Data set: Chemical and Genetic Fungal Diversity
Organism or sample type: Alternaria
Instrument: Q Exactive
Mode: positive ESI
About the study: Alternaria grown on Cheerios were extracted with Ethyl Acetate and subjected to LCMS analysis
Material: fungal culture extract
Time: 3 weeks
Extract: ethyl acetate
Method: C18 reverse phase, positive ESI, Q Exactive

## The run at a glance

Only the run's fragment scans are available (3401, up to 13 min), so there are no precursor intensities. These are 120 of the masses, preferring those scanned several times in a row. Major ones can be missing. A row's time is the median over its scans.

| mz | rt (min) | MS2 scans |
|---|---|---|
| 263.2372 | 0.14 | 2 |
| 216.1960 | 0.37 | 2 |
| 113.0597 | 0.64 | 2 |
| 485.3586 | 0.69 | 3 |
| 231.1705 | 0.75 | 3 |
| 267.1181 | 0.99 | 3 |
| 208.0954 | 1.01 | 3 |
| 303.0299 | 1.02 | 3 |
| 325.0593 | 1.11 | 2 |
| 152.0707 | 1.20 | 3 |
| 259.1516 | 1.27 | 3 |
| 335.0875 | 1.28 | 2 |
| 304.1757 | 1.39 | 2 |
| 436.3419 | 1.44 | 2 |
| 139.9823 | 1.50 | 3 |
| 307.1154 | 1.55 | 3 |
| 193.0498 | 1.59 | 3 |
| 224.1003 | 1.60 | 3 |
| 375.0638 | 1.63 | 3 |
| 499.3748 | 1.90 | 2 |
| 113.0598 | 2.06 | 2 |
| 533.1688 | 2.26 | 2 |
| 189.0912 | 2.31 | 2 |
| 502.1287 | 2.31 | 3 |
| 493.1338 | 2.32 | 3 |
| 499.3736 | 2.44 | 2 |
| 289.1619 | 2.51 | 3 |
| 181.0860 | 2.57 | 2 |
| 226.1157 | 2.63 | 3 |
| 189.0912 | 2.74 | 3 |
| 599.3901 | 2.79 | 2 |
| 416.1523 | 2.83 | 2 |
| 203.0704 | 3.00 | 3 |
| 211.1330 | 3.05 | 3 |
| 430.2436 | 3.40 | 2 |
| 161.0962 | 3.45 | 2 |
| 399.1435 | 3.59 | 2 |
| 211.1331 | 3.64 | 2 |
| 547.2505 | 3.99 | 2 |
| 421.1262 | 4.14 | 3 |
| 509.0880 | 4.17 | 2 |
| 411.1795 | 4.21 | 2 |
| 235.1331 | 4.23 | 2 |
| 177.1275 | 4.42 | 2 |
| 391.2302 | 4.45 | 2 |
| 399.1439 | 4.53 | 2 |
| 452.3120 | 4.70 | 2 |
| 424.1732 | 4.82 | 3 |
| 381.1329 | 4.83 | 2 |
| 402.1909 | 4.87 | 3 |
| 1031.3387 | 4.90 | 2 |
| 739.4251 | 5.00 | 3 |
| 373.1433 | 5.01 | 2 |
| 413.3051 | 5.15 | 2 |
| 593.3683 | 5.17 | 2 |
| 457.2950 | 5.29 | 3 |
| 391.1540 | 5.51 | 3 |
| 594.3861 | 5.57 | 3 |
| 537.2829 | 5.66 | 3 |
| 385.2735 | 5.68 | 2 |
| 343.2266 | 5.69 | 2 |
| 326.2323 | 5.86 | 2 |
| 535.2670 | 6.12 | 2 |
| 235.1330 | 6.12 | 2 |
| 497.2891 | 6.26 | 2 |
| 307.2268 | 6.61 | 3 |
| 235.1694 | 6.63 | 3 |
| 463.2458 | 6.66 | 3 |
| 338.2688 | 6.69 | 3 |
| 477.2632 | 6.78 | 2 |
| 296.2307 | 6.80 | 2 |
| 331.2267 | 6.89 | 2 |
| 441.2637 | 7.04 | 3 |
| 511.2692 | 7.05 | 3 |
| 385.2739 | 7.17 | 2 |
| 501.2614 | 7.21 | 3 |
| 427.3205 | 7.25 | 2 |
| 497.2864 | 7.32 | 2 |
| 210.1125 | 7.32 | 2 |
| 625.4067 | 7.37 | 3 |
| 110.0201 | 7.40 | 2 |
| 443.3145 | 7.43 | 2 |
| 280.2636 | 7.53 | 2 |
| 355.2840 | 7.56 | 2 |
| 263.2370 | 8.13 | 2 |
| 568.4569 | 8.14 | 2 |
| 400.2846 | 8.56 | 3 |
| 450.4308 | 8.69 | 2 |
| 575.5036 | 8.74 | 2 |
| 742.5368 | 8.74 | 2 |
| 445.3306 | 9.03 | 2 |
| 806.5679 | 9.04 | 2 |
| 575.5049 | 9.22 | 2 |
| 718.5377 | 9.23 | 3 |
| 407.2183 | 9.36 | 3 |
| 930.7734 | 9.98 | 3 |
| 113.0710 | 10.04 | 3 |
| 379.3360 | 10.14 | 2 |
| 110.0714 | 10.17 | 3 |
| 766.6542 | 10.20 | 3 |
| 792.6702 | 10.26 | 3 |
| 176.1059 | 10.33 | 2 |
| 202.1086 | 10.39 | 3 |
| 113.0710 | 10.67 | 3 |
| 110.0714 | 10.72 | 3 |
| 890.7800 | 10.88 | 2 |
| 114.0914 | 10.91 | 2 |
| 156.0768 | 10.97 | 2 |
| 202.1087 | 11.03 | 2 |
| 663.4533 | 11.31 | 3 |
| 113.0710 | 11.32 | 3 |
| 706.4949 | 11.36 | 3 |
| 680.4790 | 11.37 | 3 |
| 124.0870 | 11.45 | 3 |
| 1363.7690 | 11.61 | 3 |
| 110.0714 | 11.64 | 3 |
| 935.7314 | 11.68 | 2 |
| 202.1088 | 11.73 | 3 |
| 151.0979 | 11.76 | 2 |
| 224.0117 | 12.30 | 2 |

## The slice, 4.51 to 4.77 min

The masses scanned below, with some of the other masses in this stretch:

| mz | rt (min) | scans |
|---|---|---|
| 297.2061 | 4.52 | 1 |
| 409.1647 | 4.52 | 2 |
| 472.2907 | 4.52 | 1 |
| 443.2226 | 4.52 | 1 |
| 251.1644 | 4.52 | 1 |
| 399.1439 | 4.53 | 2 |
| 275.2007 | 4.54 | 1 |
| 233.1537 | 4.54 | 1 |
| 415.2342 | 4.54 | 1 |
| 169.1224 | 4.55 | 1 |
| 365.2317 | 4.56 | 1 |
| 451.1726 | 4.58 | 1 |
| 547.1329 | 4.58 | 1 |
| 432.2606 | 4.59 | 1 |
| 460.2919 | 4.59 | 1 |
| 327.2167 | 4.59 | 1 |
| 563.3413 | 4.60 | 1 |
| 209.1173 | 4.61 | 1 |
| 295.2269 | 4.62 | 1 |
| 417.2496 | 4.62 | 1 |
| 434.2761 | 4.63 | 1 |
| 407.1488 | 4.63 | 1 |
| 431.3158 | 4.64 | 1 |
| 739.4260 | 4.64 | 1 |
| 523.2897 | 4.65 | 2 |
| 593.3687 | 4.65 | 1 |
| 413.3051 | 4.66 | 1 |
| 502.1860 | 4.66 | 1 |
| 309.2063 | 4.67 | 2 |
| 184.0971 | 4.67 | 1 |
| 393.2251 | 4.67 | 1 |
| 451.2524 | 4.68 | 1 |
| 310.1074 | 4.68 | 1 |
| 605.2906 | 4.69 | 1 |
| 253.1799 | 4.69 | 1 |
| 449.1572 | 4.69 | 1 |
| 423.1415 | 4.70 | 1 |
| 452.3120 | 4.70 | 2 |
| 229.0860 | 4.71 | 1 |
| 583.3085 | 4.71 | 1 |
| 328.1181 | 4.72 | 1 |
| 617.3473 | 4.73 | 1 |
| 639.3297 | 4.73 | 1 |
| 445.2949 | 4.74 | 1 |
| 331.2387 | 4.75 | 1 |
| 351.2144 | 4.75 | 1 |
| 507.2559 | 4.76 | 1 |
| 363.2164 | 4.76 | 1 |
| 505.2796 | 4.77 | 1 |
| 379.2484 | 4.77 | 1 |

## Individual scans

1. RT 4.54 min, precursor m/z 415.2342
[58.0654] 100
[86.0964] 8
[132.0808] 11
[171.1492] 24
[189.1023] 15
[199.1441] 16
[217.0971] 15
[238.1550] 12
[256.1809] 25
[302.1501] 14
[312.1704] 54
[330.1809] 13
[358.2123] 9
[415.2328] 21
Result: C22H30N4O4, seen as [M+H]+. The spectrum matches Tentoxin, CC(C)CC1NC(=O)C(C)N(C)C(=O)CNC(=O)C(=Cc2ccccc2)N(C)C1=O (MSI level 2). Regioisomers cannot be ruled out by MS2. Class: Organic acids and derivatives / Carboxylic acids and derivatives.
Annotated peaks: m/z 58.0654 C3H8N+ | m/z 86.0964 C5H12N+ | m/z 132.0808 C9H10N+ | m/z 171.1492 C9H19N2O+ | m/z 189.1023 C11H13N2O+ | m/z 199.1441 C10H19N2O2+ | m/z 217.0971 C12H13N2O2+ | m/z 238.1550 C12H20N3O2+ | m/z 256.1809 C16H22N3+ | m/z 302.1501 C16H20N3O3+ | m/z 312.1704 C18H22N3O2+ | m/z 330.1809 C18H24N3O3+ | m/z 358.2123 C20H28N3O3+ | m/z 415.2328 precursor

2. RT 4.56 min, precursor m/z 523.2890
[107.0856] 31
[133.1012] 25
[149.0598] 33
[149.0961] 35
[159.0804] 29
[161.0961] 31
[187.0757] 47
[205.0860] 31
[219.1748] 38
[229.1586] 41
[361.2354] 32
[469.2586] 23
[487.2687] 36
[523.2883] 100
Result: Ion formula C28H43O9+; adduct and structure open.
Annotated peaks: m/z 107.0856 C8H11+ | m/z 133.1012 C10H13+ | m/z 149.0598 C9H9O2+ | m/z 149.0961 C10H13O+ | m/z 159.0804 C11H11O+ | m/z 161.0961 C11H13O+ | m/z 187.0757 C12H11O2+ | m/z 205.0860 C12H13O3+ | m/z 219.1748 C15H23O+ | m/z 229.1586 C16H21O+ | m/z 469.2586 C28H37O6+ | m/z 487.2687 C28H39O7+ | m/z 523.2883 precursor

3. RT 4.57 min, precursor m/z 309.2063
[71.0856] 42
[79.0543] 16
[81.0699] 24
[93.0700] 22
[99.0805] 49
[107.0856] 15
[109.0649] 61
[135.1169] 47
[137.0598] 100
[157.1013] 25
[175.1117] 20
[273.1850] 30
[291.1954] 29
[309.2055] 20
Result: Ion formula C18H29O4+; adduct and structure open.
Annotated peaks: m/z 71.0856 C5H11+ | m/z 79.0543 C6H7+ | m/z 81.0699 C6H9+ | m/z 93.0700 C7H9+ | m/z 99.0805 C6H11O+ | m/z 107.0856 C8H11+ | m/z 109.0649 C7H9O+ | m/z 135.1169 C10H15+ | m/z 137.0598 C8H9O2+ | m/z 157.1013 C12H13+ | m/z 175.1117 C12H15O+ | m/z 273.1850 C18H25O2+ | m/z 291.1954 C18H27O3+ | m/z 309.2055 precursor

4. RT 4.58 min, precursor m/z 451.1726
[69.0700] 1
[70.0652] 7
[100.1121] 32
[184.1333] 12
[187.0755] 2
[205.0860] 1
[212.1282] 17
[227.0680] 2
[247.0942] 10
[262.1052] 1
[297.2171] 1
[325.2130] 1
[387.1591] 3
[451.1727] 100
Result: By mass alone: 100.1121 C6H14N+, 70.0652 C4H8N+. Possible markers: 70.0652 (proline immonium).

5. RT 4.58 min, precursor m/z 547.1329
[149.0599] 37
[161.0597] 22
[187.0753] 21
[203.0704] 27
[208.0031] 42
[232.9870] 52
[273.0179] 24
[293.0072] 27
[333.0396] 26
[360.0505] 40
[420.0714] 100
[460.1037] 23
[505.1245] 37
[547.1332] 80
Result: No annotation.

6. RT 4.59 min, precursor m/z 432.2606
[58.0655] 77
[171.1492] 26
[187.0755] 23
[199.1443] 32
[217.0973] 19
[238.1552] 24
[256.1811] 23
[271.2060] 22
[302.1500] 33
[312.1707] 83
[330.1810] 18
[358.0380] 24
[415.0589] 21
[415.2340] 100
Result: Appears at about the same time as scan 1, and together they fit one molecule, C22H30N4O4, as [M+H]+ there and [M+NH4]+ here. [M+NH4]+ of C22H30N4O4; a weak lead is Tentoxin, CC(C)CC1NC(=O)C(C)N(C)C(=O)CNC(=O)C(=Cc2ccccc2)N(C)C1=O or something close to it. Class: Carboxylic acids and derivatives.
Annotated peaks: m/z 58.0655 C3H8N+ | m/z 171.1492 C9H19N2O+ | m/z 187.0755 C12H11O2+ | m/z 199.1443 C10H19N2O2+ | m/z 217.0973 C12H13N2O2+ | m/z 238.1552 C12H20N3O2+ | m/z 256.1811 C16H22N3+ | m/z 271.2060 C19H27O+ | m/z 302.1500 C16H20N3O3+ | m/z 312.1707 C18H22N3O2+ | m/z 330.1810 C18H24N3O3+ | m/z 415.2340 C22H31N4O4+

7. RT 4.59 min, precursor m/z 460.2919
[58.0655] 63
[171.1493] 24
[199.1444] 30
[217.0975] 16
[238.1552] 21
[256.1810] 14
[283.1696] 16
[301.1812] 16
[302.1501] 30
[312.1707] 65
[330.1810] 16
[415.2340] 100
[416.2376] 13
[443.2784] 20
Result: Losses from the precursor: C2H7N to 415.2340. By mass alone: 171.1493 C9H19N2O+, 58.0655 C3H8N+. Candidate ion formulas, none certain: C24H38N5O4+ 0.22.

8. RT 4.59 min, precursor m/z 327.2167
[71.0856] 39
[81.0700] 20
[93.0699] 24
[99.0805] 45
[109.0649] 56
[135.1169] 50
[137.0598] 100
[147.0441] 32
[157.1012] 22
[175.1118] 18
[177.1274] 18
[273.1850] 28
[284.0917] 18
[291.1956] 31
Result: Ion formula C18H31O5+; adduct and structure open.
Annotated peaks: m/z 71.0856 C5H11+ | m/z 81.0700 C6H9+ | m/z 93.0699 C7H9+ | m/z 99.0805 C6H11O+ | m/z 109.0649 C7H9O+ | m/z 135.1169 C10H15+ | m/z 137.0598 C8H9O2+ | m/z 147.0441 C9H7O2+ | m/z 157.1012 C12H13+ | m/z 175.1118 C12H15O+ | m/z 177.1274 C12H17O+ | m/z 273.1850 C18H25O2+ | m/z 291.1956 C18H27O3+

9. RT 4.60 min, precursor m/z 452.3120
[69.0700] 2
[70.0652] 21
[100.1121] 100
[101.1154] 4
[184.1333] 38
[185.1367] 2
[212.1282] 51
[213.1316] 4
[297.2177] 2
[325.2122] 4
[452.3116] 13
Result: Ion C24H42N3O5+, likely [M+H]+ of C24H41N3O5; structure open. Class: Peptidomimetics.
Annotated peaks: m/z 70.0652 C4H8N+ | m/z 100.1121 C6H14N+ | m/z 184.1333 C10H18NO2+ | m/z 212.1282 C11H18NO3+ | m/z 452.3116 precursor

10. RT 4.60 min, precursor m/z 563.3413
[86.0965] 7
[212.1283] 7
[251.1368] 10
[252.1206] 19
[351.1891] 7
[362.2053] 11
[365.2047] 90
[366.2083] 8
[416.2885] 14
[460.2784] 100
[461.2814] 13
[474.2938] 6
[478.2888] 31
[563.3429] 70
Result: Ion C27H48N4NaO7+, likely [M+Na]+ of C27H48N4O7; structure open.
Annotated peaks: m/z 86.0965 C5H12N+ | m/z 212.1283 C11H18NO3+ | m/z 251.1368 C11H20N2NaO3+ | m/z 252.1206 C11H19NNaO4+ | m/z 351.1891 C16H28N2NaO5+ | m/z 362.2053 C17H29N3NaO4+ | m/z 365.2047 C17H30N2NaO5+ | m/z 416.2885 C22H39N3NaO3+ | m/z 460.2784 C23H39N3NaO5+ | m/z 474.2938 C24H41N3NaO5+ | m/z 478.2888 C23H41N3NaO6+ | m/z 563.3429 precursor

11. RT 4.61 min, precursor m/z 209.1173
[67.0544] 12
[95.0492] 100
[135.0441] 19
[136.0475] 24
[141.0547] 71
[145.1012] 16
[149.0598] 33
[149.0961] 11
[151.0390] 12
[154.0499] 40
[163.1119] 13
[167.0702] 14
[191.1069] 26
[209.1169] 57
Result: Ion formula C12H17O3+; adduct and structure open.
Annotated peaks: m/z 67.0544 C5H7+ | m/z 95.0492 C6H7O+ | m/z 135.0441 C8H7O2+ | m/z 141.0547 C7H9O3+ | m/z 145.1012 C11H13+ | m/z 149.0598 C9H9O2+ | m/z 149.0961 C10H13O+ | m/z 151.0390 C8H7O3+ | m/z 163.1119 C11H15O+ | m/z 167.0702 C9H11O3+ | m/z 191.1069 C12H15O2+ | m/z 209.1169 precursor

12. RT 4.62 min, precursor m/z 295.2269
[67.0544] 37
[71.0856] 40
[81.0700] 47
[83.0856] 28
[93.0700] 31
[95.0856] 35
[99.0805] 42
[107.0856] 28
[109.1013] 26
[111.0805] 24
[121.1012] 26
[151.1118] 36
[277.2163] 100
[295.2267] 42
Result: Tentatively the lipid FA 18:3;O (C18H30O3, [M+H]+).
Annotated peaks: m/z 67.0544 C5H7+ | m/z 71.0856 C5H11+ | m/z 81.0700 C6H9+ | m/z 83.0856 C6H11+ | m/z 93.0700 C7H9+ | m/z 95.0856 C7H11+ | m/z 99.0805 C6H11O+ | m/z 107.0856 C8H11+ | m/z 109.1013 C8H13+ | m/z 111.0805 C7H11O+ | m/z 121.1012 C9H13+ | m/z 151.1118 C10H15O+ | m/z 277.2163 C18H29O2+ | m/z 295.2267 precursor

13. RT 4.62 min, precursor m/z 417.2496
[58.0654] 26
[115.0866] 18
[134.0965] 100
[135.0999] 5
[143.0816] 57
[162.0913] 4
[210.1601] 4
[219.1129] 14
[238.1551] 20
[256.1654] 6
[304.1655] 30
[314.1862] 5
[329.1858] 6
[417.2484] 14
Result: Ion C22H33N4O4+, likely [M+H]+ of C22H32N4O4; structure open. Class: Carboxylic acids and derivatives.
Possible structures for C22H32N4O4 [M+H]+ (probability): CC(C)CC1N=C(O)C(C)N(C)C(=O)CN=C(O)C(Cc2ccccc2)N(C)C1=O: 0.14 | CC(C)CC1NC(=O)C(Cc2ccccc2)N(C)C(=O)CNC(=O)C(C)N(C)C1=O (in silico): 0.03 | other: 0.83
Annotated peaks: m/z 58.0654 C3H8N+ | m/z 115.0866 C5H11N2O+ | m/z 134.0965 C9H12N+ | m/z 143.0816 C6H11N2O2+ | m/z 162.0913 C10H12NO+ | m/z 210.1601 C11H20N3O+ | m/z 219.1129 C12H15N2O2+ | m/z 238.1551 C12H20N3O2+ | m/z 256.1654 C12H22N3O3+ | m/z 304.1655 C16H22N3O3+ | m/z 314.1862 C18H24N3O2+ | m/z 329.1858 C19H25N2O3+ | m/z 417.2484 precursor

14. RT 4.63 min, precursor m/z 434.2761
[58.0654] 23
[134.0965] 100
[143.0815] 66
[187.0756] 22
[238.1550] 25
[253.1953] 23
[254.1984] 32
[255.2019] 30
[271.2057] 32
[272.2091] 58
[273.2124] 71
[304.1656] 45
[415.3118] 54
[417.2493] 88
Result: Elutes with scan 13, and the two masses fit one molecule, C22H32N4O4, as [M+H]+ there and [M+NH4]+ here. The ion is then C22H36N5O4+.
Annotated peaks: m/z 58.0654 C3H8N+ | m/z 134.0965 C9H12N+ | m/z 143.0815 C6H11N2O2+ | m/z 187.0756 C12H11O2+ | m/z 238.1550 C12H20N3O2+ | m/z 253.1953 C19H25+ | m/z 254.1984 C12H24N5O+ | m/z 271.2057 C19H27O+ | m/z 272.2091 C12H26N5O2+ | m/z 304.1656 C16H22N3O3+ | m/z 417.2493 C22H33N4O4+

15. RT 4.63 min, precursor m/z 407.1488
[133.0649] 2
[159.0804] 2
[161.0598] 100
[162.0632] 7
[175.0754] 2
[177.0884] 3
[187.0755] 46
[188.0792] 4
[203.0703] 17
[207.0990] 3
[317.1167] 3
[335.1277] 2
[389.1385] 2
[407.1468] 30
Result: Best ion formula, uncertain: C24H23O6+.
Annotated peaks: m/z 161.0598 C10H9O2+ | m/z 187.0755 C12H11O2+ | m/z 203.0703 C12H11O3+ | m/z 407.1468 precursor

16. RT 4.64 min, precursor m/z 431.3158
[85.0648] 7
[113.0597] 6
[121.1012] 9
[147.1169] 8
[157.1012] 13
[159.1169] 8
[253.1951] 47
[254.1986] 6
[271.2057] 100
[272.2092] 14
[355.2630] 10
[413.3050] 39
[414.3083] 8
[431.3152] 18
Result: Ion formula C27H43O4+; adduct and structure open. Class: Steroids and steroid derivatives.
Annotated peaks: m/z 85.0648 C5H9O+ | m/z 113.0597 C6H9O2+ | m/z 121.1012 C9H13+ | m/z 147.1169 C11H15+ | m/z 157.1012 C12H13+ | m/z 159.1169 C12H15+ | m/z 253.1951 C19H25+ | m/z 271.2057 C19H27O+ | m/z 355.2630 C24H35O2+ | m/z 413.3050 C27H41O3+ | m/z 431.3152 precursor

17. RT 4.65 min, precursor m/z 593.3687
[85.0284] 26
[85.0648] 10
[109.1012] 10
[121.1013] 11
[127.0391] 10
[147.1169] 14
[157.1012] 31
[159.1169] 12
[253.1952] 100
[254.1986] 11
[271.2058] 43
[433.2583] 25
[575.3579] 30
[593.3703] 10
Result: Ion formula C33H53O9+; adduct and structure open. Class: Steroids and steroid derivatives.
Annotated peaks: m/z 85.0284 C4H5O2+ | m/z 85.0648 C5H9O+ | m/z 109.1012 C8H13+ | m/z 121.1013 C9H13+ | m/z 127.0391 C6H7O3+ | m/z 147.1169 C11H15+ | m/z 157.1012 C12H13+ | m/z 159.1169 C12H15+ | m/z 253.1952 C19H25+ | m/z 271.2058 C19H27O+ | m/z 433.2583 C25H37O6+ | m/z 575.3579 C33H51O8+ | m/z 593.3703 precursor

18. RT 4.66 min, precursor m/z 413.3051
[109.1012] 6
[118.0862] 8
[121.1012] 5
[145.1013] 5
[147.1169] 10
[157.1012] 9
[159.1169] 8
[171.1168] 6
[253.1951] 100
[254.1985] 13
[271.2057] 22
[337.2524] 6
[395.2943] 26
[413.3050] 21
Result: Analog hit: diosgenin | CC1CCC2(OC1)OC1CC3C4CC=C5CC(O)CCC5(C)C4CCC3(C)C1C2C | [M+H-H2O]+ | delta +15.9949 | +O. That gives C27H41O3+. The link is tentative.
Annotated peaks: m/z 109.1012 C8H13+ | m/z 121.1012 C9H13+ | m/z 145.1013 C11H13+ | m/z 147.1169 C11H15+ | m/z 157.1012 C12H13+ | m/z 159.1169 C12H15+ | m/z 171.1168 C13H15+ | m/z 253.1951 C19H25+ | m/z 271.2057 C19H27O+ | m/z 395.2943 C27H39O2+ | m/z 413.3050 precursor

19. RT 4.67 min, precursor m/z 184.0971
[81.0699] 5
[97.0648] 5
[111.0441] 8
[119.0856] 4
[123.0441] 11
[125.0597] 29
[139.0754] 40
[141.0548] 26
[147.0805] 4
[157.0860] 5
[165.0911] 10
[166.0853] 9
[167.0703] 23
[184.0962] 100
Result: Ion C9H14NO3+, likely [M+H]+ of C9H13NO3; structure open.
Possible structures for C9H13NO3 [M+H]+ (probability): 3-Aipta, CC(=O)C1=C(O)C(C(C)C)NC1=O: 0.20 | other: 0.80
Annotated peaks: m/z 81.0699 C6H9+ | m/z 97.0648 C6H9O+ | m/z 111.0441 C6H7O2+ | m/z 123.0441 C7H7O2+ | m/z 125.0597 C7H9O2+ | m/z 139.0754 C8H11O2+ | m/z 141.0548 C7H9O3+ | m/z 157.0860 C8H13O3+ | m/z 167.0703 C9H11O3+ | m/z 184.0962 precursor

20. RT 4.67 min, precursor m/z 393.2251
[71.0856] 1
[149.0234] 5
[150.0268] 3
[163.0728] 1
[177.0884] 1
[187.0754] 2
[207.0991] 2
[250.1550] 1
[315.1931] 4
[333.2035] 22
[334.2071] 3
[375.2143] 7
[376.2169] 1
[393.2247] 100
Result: Ion C20H34NaO6+, likely [M+Na]+ of C20H34O6; structure open.
Annotated peaks: m/z 71.0856 C5H11+ | m/z 149.0234 C8H5O3+ | m/z 177.0884 C9H14NaO2+ | m/z 187.0754 C12H11O2+ | m/z 207.0991 C10H16NaO3+ | m/z 315.1931 C18H28NaO3+ | m/z 333.2035 C18H30NaO4+ | m/z 375.2143 C20H32NaO5+ | m/z 393.2247 precursor

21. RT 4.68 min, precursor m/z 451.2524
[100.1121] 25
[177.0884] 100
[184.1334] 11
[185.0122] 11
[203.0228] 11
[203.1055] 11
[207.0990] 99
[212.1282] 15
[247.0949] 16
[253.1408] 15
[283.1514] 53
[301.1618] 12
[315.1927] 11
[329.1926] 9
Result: By mass alone: 100.1121 C6H14N+.

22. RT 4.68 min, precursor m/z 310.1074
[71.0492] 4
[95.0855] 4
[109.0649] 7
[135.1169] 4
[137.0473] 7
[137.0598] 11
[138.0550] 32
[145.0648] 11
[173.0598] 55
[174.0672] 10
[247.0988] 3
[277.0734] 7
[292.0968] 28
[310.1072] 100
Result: Ion C18H16NO4+, likely [M+H]+ of C18H15NO4; structure open.
Annotated peaks: m/z 71.0492 C4H7O+ | m/z 109.0649 C7H9O+ | m/z 137.0473 C7H7NO2+• | m/z 137.0598 C8H9O2+ | m/z 138.0550 C7H8NO2+ | m/z 145.0648 C10H9O+ | m/z 173.0598 C11H9O2+ | m/z 174.0672 C11H10O2+• | m/z 277.0734 C17H11NO3+• | m/z 292.0968 C18H14NO3+ | m/z 310.1072 precursor

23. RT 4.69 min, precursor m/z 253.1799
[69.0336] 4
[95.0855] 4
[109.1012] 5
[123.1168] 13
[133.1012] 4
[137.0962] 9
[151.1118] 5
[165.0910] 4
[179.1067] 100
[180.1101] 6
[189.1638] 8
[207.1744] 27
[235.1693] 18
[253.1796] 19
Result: Ion C15H25O3+, likely [M+H]+ of C15H24O3; structure open.
Annotated peaks: m/z 69.0336 C4H5O+ | m/z 95.0855 C7H11+ | m/z 109.1012 C8H13+ | m/z 123.1168 C9H15+ | m/z 137.0962 C9H13O+ | m/z 151.1118 C10H15O+ | m/z 179.1067 C11H15O2+ | m/z 189.1638 C14H21+ | m/z 207.1744 C14H23O+ | m/z 235.1693 C15H23O2+ | m/z 253.1796 precursor

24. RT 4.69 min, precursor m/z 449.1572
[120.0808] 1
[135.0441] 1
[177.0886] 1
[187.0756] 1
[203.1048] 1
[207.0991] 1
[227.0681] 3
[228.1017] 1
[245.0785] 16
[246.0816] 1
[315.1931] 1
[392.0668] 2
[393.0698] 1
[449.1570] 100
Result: Ion C24H26NaO7+, likely [M+Na]+ of C24H26O7; structure open.
Possible structures for C24H26O7 [M+Na]+ (probability): Agonodepside B, CC=C(C)c1cc(O)c(C)c(O)c1C(=O)Oc1cc(C(C)=CC)c(C(=O)O)c(O)c1C: 0.07 | Aspergiside C, CC=C(C)c1cc(O)c(C)c(O)c1C(=O)Oc1cc2c(c(O)c1C)C(=O)OC2(C)CC: 0.04 | O=C(O)c1ccc(C2CCCOC2OC2OCCCC2c2ccc(C(=O)O)cc2)cc1: 0.03 | other: 0.86
Annotated peaks: m/z 135.0441 C8H7O2+ | m/z 177.0886 C9H14NaO2+ | m/z 187.0756 C12H11O2+ | m/z 203.1048 C11H16NaO2+ | m/z 207.0991 C10H16NaO3+ | m/z 227.0681 C12H12NaO3+ | m/z 245.0785 C12H14NaO4+ | m/z 449.1570 precursor

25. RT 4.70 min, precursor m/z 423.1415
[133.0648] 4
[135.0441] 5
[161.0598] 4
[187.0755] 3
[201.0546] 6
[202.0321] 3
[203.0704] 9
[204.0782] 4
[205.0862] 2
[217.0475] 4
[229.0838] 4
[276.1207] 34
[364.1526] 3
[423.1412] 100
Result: Best ion formula, uncertain: C22H24NaO7+.
Possible structures for C22H24O7 [M+Na]+ (probability): Yatein, COc1cc(CC2C(=O)OCC2Cc2ccc3c(c2)OCO3)cc(OC)c1OC: 0.47 | Brevipolide H, COc1ccc(C=CC(=O)OC(C)C(=O)C2CC2C(O)C2CC=CC(=O)O2)cc1: 0.15 | Hemiariensin, CC(=O)OCC(Cc1ccc2c(c1)OCO2)C(CO)Cc1ccc2c(c1)OCO2: 0.04 | other: 0.34
Annotated peaks: m/z 133.0648 C9H9O+ | m/z 135.0441 C8H7O2+ | m/z 161.0598 C10H9O2+ | m/z 187.0755 C12H11O2+ | m/z 201.0546 C12H9O3+ | m/z 203.0704 C12H11O3+ | m/z 204.0782 C12H12O3+• | m/z 205.0862 C12H13O3+ | m/z 217.0475 C10H10NaO4+ | m/z 229.0838 C12H14NaO3+ | m/z 423.1412 precursor

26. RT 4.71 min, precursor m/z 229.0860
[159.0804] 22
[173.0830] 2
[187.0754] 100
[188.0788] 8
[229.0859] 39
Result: Ion formula C14H13O3+; adduct and structure open.
Annotated peaks: m/z 159.0804 C11H11O+ | m/z 187.0754 C12H11O2+ | m/z 229.0859 precursor

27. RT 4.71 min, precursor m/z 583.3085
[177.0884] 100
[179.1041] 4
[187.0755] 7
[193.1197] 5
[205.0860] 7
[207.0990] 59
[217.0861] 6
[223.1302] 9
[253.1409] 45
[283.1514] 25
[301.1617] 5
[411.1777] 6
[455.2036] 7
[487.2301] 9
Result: Unassigned.

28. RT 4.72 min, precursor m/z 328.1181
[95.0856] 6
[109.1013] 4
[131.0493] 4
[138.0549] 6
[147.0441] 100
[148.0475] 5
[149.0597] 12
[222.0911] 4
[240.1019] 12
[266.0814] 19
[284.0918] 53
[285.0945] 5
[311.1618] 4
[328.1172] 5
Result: Best ion formula, uncertain: C18H18NO5+.
Possible structures for C18H17NO5 [M+H]+ (probability): N-Coumaroyltyrosine, O=C(C=Cc1ccc(O)cc1)NC(Cc1ccc(O)cc1)C(=O)O: 0.22 | other: 0.78
Annotated peaks: m/z 95.0856 C7H11+ | m/z 109.1013 C8H13+ | m/z 131.0493 C9H7O+ | m/z 138.0549 C7H8NO2+ | m/z 147.0441 C9H7O2+ | m/z 149.0597 C9H9O2+ | m/z 240.1019 C15H14NO2+ | m/z 266.0814 C16H12NO3+ | m/z 284.0918 C16H14NO4+ | m/z 328.1172 precursor

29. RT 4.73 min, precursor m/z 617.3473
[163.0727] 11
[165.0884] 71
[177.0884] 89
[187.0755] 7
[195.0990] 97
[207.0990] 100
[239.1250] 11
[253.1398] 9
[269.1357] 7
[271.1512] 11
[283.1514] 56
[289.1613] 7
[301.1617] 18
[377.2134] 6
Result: Best ion formula, uncertain: C23H45N12O8+.
Possible structures for C23H44N12O8 [M+H]+ (probability): COCN(COC)c1nc(NCNc2nc(N(COC)COC)nc(N(COC)COC)n2)nc(N(COC)COC)n1: 0.21 | other: 0.79
Annotated peaks: m/z 163.0727 C6H7N6+ | m/z 165.0884 C6H9N6+ | m/z 177.0884 C7H9N6+ | m/z 187.0755 C12H11O2+ | m/z 195.0990 C7H11N6O+ | m/z 207.0990 C8H11N6O+ | m/z 239.1250 C9H15N6O2+ | m/z 253.1398 C9H21N2O6+ | m/z 269.1357 C10H17N6O3+ | m/z 271.1512 C10H19N6O3+ | m/z 283.1514 C11H19N6O3+ | m/z 289.1613 C10H21N6O4+

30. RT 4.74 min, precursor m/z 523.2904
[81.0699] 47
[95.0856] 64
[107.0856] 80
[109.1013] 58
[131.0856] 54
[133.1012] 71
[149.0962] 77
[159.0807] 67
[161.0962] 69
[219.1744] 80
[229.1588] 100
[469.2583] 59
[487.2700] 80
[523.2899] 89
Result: Ion formula C28H43O9+; adduct and structure open.
Annotated peaks: m/z 81.0699 C6H9+ | m/z 95.0856 C7H11+ | m/z 107.0856 C8H11+ | m/z 109.1013 C8H13+ | m/z 131.0856 C10H11+ | m/z 133.1012 C10H13+ | m/z 149.0962 C10H13O+ | m/z 159.0807 C11H11O+ | m/z 161.0962 C11H13O+ | m/z 219.1744 C15H23O+ | m/z 229.1588 C16H21O+ | m/z 469.2583 C28H37O6+ | m/z 487.2700 C28H39O7+ | m/z 523.2899 precursor

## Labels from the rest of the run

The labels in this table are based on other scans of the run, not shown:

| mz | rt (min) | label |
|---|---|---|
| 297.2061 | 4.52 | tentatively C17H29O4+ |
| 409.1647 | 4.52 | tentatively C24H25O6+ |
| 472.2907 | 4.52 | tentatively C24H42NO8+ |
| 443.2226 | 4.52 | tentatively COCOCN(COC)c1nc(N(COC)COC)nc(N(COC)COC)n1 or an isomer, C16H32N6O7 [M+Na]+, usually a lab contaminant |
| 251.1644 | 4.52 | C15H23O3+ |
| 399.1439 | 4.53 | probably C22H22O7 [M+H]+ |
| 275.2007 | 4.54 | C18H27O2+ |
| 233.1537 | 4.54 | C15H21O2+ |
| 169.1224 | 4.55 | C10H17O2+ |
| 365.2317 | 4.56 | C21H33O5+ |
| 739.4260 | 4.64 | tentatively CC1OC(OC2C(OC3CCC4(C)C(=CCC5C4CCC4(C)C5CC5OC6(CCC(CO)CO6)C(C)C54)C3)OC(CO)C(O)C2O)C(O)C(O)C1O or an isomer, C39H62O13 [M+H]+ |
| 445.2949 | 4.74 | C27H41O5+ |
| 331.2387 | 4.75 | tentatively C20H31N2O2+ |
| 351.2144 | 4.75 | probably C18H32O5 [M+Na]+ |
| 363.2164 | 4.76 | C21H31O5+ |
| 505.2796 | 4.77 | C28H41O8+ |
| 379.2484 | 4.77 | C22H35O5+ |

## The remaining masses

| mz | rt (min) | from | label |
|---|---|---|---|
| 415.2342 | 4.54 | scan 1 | putatively Tentoxin or an isomer, C22H30N4O4 [M+H]+ |
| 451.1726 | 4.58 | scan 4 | no label |
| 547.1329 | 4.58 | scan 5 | no label |
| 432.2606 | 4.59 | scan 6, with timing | probably [M+NH4]+ of the molecule that gives 415.2342 (putatively Tentoxin or an isomer) |
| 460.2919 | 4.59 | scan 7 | no label |
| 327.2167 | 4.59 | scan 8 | C18H31O5+ |
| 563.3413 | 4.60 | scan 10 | probably C27H48N4O7 [M+Na]+ |
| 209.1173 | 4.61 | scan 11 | C12H17O3+ |
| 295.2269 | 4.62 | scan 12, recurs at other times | tentatively FA 18:3;O, C18H30O3 [M+H]+ (perhaps background, or a peak's tail) |
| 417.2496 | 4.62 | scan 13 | probably C22H32N4O4 [M+H]+ |
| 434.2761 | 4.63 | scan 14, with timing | probably [M+NH4]+ of the molecule that gives 417.2496 (C22H32N4O4) |
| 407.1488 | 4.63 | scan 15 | tentatively C24H23O6+ |
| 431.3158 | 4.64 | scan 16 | C27H43O4+ |
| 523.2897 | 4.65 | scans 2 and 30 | C28H43O9+ |
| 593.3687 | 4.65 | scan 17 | C33H53O9+ |
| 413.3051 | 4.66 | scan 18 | C27H41O3+ |
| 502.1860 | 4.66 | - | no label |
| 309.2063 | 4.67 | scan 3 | C18H29O4+ |
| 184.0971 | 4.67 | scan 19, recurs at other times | probably C9H13NO3 [M+H]+ (perhaps background, or a peak's tail) |
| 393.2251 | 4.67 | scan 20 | probably C20H34O6 [M+Na]+ |
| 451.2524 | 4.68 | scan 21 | no label |
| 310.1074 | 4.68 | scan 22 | probably C18H15NO4 [M+H]+ |
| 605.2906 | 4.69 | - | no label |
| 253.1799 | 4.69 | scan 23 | probably C15H24O3 [M+H]+ |
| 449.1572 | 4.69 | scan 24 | probably C24H26O7 [M+Na]+ |
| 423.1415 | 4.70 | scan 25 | tentatively C22H24NaO7+ |
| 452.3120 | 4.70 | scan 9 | probably C24H41N3O5 [M+H]+ |
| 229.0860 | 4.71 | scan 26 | C14H13O3+ |
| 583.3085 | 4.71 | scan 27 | no label |
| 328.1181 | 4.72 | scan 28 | tentatively C18H18NO5+ |
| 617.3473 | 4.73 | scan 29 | tentatively C23H45N12O8+ |
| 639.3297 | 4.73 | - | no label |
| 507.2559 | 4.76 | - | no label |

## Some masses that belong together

- At 4.54 min, 2 masses probably come from one molecule, putatively Tentoxin or an isomer (C22H30N4O4): 415.2342 [M+H]+ and 432.2606 [M+NH4]+.
- At 4.62 min, 2 masses probably come from one molecule, C22H32N4O4: 417.2496 [M+H]+ and 434.2761 [M+NH4]+.